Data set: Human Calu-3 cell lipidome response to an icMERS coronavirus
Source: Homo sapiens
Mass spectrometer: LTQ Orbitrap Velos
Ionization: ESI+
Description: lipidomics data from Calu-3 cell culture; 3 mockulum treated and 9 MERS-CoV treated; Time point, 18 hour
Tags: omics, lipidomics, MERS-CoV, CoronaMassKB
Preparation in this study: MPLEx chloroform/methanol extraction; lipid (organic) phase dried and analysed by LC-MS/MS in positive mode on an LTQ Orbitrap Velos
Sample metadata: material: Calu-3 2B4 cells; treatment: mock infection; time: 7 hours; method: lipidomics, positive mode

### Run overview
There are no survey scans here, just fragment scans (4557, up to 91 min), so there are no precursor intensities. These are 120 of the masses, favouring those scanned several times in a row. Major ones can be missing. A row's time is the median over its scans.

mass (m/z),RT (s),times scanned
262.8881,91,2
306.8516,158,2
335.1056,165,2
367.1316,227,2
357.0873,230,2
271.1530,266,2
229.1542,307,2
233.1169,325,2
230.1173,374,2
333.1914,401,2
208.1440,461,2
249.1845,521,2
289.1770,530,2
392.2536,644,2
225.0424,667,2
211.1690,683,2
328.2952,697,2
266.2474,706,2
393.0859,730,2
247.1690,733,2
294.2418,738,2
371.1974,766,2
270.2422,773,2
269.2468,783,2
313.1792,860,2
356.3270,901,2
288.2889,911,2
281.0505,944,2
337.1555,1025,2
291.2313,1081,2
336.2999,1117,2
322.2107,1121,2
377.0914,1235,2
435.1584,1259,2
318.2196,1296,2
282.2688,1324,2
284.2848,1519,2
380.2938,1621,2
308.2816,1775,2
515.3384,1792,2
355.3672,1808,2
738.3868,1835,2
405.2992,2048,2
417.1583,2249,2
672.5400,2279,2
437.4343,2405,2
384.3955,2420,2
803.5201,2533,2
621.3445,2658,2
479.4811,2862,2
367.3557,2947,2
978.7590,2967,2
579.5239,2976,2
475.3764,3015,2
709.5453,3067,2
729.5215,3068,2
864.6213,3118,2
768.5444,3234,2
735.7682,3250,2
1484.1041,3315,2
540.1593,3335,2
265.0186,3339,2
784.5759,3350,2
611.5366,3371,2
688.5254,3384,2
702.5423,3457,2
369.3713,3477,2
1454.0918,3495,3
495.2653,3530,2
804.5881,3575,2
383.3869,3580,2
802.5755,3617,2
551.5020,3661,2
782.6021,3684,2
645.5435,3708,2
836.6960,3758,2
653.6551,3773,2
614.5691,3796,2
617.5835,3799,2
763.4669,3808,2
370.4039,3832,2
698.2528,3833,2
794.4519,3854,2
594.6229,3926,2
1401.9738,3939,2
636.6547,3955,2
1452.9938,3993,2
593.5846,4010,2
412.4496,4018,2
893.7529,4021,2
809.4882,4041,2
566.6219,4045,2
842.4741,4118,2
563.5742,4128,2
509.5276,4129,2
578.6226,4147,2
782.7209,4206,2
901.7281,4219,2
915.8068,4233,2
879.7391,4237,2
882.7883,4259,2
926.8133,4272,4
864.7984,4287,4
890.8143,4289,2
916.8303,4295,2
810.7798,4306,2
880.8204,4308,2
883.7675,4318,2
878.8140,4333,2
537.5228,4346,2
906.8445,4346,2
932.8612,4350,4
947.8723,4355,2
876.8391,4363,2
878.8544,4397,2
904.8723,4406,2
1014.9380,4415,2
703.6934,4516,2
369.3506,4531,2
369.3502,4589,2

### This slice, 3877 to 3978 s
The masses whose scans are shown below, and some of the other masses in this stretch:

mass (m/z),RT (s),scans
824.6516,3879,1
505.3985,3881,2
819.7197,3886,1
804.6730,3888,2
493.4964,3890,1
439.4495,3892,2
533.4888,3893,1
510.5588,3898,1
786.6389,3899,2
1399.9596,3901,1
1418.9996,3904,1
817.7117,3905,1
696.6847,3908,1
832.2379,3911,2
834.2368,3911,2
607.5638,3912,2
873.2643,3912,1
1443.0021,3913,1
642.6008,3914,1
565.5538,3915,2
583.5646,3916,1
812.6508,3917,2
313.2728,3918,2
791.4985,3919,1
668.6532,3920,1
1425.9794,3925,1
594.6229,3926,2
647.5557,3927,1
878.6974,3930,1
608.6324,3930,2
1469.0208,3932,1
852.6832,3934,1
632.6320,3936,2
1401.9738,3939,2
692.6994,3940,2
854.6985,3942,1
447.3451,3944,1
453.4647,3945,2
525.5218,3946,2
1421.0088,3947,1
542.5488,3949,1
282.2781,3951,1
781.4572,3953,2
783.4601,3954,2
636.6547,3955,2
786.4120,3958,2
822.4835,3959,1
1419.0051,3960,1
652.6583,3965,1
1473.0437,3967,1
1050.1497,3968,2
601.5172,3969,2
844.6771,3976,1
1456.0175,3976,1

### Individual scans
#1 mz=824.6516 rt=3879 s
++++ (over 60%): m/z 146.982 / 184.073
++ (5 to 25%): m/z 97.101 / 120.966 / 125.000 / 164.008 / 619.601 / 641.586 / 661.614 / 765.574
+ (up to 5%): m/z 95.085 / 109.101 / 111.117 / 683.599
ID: Ion formula probably C46H92NNaO7P+.
Peaks:
m/z 97.101 C7H13+
m/z 146.982 C2H5NaO4P+
m/z 164.008 C2H8NNaO4P+
m/z 641.586 C43H77O3+
m/z 661.614 C43H81O4+
m/z 765.574 C43H83NaO7P+ loss of C3H9N

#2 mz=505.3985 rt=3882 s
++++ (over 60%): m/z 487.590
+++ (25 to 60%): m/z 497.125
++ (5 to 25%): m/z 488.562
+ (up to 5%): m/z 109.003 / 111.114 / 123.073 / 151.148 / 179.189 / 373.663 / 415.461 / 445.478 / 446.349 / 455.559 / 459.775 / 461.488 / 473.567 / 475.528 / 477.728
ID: Ion formula probably C30H53N2O4+. This scan alone may not settle the call. Some main peaks are unassigned, so the spectrum may be mixed.

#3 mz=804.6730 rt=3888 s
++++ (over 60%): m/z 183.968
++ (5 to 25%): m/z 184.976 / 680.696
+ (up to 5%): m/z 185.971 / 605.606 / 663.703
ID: Ion formula probably C46H93NO7P+. What was isolated is the M+2 isotope of that ion.

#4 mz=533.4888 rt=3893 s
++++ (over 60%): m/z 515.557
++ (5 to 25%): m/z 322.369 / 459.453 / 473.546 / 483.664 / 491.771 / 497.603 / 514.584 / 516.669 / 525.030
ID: Ion formula probably C33H66NaO3+. Another ion of the same compound would help confirm this.

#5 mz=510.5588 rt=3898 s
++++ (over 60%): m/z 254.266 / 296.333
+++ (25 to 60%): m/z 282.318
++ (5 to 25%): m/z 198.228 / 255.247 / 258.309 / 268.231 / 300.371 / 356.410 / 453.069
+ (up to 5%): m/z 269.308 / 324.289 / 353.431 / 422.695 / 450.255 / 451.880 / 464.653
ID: The ion is C34H72NO+. This scan alone may not settle the call.

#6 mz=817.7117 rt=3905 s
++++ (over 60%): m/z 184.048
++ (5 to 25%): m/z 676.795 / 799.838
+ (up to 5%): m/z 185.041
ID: Ion formula probably C47H98N2O6P+. This scan alone may not settle the call.

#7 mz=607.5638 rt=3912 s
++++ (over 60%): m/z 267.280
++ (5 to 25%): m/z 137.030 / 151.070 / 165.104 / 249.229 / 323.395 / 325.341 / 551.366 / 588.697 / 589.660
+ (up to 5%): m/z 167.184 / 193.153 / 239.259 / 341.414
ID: Ion formula probably C39H75O4+. This scan alone may not settle the call.

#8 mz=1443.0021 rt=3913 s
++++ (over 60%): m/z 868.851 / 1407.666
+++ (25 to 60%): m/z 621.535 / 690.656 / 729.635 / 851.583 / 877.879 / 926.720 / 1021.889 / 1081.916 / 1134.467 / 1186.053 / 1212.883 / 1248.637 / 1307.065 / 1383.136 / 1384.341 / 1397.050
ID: Ion formula probably C79H146NO17P2+. Some main peaks are unassigned, so the spectrum may be mixed.

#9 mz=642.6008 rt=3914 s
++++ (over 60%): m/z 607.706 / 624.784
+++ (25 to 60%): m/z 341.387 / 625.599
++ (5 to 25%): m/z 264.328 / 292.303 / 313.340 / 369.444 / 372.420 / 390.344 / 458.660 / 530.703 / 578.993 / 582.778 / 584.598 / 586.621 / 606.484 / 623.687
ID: Ion formula probably C39H80NO5+.

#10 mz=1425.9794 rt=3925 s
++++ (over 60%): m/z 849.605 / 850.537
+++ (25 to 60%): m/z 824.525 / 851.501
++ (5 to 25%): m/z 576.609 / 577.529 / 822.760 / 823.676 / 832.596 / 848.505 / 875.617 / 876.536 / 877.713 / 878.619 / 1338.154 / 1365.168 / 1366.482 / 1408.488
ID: Ion formula probably C77H144NaO17P2+. This scan alone may not settle the call. Some main peaks are unassigned, so the spectrum may be mixed.

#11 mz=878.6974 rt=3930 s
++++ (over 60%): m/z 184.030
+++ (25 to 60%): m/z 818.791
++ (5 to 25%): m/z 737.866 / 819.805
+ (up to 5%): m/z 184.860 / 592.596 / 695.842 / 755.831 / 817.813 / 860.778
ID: Ion formula probably C52H97NO7P+.

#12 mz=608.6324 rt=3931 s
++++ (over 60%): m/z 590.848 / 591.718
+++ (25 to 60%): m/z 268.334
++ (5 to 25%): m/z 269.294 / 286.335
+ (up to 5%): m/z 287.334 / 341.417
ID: The ion is C40H82NO2+. This scan alone may not settle the call. Some main peaks are unassigned, so the spectrum may be mixed.

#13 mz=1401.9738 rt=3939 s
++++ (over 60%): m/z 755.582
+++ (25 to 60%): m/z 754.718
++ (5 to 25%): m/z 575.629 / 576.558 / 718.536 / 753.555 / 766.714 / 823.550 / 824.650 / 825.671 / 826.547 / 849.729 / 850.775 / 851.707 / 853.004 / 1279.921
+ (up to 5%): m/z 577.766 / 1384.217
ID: Ion formula probably C77H143O17P2+. Another ion of the same compound would help confirm this. Some main peaks are unassigned, so the spectrum may be mixed.

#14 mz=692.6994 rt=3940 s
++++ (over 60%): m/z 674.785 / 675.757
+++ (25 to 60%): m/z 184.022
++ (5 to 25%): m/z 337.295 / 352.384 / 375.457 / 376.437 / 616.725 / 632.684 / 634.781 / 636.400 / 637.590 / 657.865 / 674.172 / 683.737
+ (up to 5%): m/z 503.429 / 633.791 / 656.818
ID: Reads as inorganic or metal-containing ion.

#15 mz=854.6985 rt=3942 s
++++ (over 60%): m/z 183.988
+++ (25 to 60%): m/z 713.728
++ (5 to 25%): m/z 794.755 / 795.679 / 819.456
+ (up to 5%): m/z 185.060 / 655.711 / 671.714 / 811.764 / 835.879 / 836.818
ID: Ion formula probably C50H97NO7P+. This scan alone may not settle the call.

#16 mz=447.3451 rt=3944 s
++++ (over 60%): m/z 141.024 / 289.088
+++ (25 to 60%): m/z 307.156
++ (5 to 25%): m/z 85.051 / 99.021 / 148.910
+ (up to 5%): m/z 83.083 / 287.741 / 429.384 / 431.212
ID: Ion formula probably C28H47O4+. This scan alone may not settle the call. Some main peaks are unassigned, so the spectrum may be mixed.

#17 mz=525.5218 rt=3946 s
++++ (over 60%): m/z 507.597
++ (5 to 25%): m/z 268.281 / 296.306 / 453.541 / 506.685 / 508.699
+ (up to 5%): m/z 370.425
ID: Reads as inorganic or metal-containing ion.

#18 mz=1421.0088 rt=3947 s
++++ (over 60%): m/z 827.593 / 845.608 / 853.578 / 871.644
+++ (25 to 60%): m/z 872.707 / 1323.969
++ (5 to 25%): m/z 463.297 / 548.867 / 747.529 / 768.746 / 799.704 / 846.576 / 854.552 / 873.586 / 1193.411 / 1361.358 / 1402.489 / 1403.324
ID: Ion formula probably C77H146NO17P2+. What was isolated is the M+2 isotope of that ion.

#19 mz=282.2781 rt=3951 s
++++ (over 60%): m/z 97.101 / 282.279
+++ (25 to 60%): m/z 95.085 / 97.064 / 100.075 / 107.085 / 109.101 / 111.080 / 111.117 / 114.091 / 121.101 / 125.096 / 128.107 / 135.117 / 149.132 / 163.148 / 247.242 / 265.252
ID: A weak lead: FA 18:1 amide, C18H35NO, [M+H]+.
Peaks:
m/z 95.085 C7H11+
m/z 97.064 C6H9O+
m/z 97.101 C7H13+
m/z 100.075 C5H10NO+
m/z 107.085 C8H11+
m/z 109.101 C8H13+
m/z 111.080 C7H11O+
m/z 111.117 C8H15+
m/z 114.091 C6H12NO+
m/z 121.101 C9H13+
m/z 125.096 C8H13O+
m/z 128.107 C7H14NO+
m/z 135.117 C10H15+
m/z 149.132 C11H17+
m/z 247.242 C18H31+ loss of H2O + NH3
m/z 265.252 C18H33O+ loss of NH3
m/z 282.279 C18H36NO+ (precursor)

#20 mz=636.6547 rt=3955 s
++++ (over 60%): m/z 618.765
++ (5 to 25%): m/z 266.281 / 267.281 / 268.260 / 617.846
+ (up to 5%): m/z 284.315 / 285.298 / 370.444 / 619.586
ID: Reads as inorganic or metal-containing ion.

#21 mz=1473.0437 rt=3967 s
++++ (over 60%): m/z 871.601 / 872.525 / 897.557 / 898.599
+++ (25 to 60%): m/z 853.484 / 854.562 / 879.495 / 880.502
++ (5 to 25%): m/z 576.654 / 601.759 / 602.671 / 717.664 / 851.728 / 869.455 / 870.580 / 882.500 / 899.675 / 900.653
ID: Ion formula probably C81H152NO17P2+. This scan alone may not settle the call. Some main peaks are unassigned, so the spectrum may be mixed.

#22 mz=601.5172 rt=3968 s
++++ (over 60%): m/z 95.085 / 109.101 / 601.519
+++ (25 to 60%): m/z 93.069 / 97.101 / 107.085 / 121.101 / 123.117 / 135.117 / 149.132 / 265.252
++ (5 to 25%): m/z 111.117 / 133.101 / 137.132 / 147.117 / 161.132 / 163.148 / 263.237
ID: Likely formula C39H70O5 ([M+H-H2O]+, ion C39H69O4+).
Peaks:
m/z 93.069 C7H9+
m/z 95.085 C7H11+
m/z 97.101 C7H13+
m/z 107.085 C8H11+
m/z 109.101 C8H13+
m/z 111.117 C8H15+
m/z 121.101 C9H13+
m/z 123.117 C9H15+
m/z 133.101 C10H13+
m/z 135.117 C10H15+
m/z 137.132 C10H17+
m/z 147.117 C11H15+
m/z 149.132 C11H17+
m/z 161.132 C12H17+
m/z 163.148 C12H19+
m/z 263.237 C18H31O+
m/z 265.252 C18H33O+
m/z 601.519 C39H69O4+ (precursor)

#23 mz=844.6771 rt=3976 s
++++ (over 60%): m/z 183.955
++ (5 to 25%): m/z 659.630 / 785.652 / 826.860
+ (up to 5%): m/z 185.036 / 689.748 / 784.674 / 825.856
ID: Ion formula probably C48H95NO8P+. This scan alone may not settle the call.

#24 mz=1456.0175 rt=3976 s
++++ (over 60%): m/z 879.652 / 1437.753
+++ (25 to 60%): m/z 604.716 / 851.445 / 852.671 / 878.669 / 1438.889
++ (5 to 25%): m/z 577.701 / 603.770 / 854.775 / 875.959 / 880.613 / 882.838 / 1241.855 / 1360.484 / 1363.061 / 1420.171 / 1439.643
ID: Ion formula probably C81H149O17P2+. Another ion of the same compound would help confirm this. Some main peaks are unassigned, so the spectrum may be mixed.

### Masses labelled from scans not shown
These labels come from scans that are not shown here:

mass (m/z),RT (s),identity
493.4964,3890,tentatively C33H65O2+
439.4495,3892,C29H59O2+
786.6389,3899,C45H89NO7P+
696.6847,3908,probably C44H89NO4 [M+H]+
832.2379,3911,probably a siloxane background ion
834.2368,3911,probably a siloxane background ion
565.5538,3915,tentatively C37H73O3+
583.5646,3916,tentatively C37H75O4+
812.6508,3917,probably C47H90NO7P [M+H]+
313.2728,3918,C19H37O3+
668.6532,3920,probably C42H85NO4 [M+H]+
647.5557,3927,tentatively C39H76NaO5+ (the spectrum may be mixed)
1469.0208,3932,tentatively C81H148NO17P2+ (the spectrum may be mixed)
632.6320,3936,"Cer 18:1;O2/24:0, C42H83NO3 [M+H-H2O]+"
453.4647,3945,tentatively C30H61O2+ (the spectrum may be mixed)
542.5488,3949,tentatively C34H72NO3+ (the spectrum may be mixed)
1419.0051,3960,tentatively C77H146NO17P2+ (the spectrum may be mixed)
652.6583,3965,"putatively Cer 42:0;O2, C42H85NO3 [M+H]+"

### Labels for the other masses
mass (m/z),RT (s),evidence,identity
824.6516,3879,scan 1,tentatively C46H92NNaO7P+
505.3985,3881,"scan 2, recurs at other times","tentatively C30H53N2O4+ (the spectrum may be mixed) (perhaps background, or a peak's tail)"
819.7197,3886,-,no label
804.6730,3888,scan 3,perhaps an isotope peak of C46H93NO7P+
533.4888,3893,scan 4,tentatively C33H66NaO3+
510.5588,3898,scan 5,probably C34H72NO+
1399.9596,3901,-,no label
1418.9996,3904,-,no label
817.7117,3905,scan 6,tentatively C47H98N2O6P+
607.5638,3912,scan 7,tentatively C39H75O4+
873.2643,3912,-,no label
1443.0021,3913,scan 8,tentatively C79H146NO17P2+ (the spectrum may be mixed)
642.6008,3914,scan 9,tentatively C39H80NO5+
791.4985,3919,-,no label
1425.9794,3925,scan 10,tentatively C77H144NaO17P2+ (the spectrum may be mixed)
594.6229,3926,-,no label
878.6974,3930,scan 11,tentatively C52H97NO7P+
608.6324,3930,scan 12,probably C40H82NO2+ (the spectrum may be mixed)
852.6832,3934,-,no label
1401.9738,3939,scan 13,tentatively C77H143O17P2+ (the spectrum may be mixed)
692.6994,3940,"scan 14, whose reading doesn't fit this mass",no label
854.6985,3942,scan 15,tentatively C50H97NO7P+
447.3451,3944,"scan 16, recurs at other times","tentatively C28H47O4+ (the spectrum may be mixed) (perhaps background, or a peak's tail)"
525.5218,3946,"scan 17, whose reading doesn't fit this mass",no label
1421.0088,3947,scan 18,perhaps an isotope peak of C77H146NO17P2+
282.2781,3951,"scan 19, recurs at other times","tentatively FA 18:1 amide, C18H35NO [M+H]+, usually a lab contaminant (perhaps background, or a peak's tail)"
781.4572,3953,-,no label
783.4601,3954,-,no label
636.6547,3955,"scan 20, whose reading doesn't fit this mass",no label
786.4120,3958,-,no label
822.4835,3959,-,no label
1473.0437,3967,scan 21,tentatively C81H152NO17P2+ (the spectrum may be mixed)
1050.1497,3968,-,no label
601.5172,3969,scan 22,probably C39H70O5 [M+H-H2O]+
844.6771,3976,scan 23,tentatively C48H95NO8P+
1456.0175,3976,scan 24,tentatively C81H149O17P2+ (the spectrum may be mixed)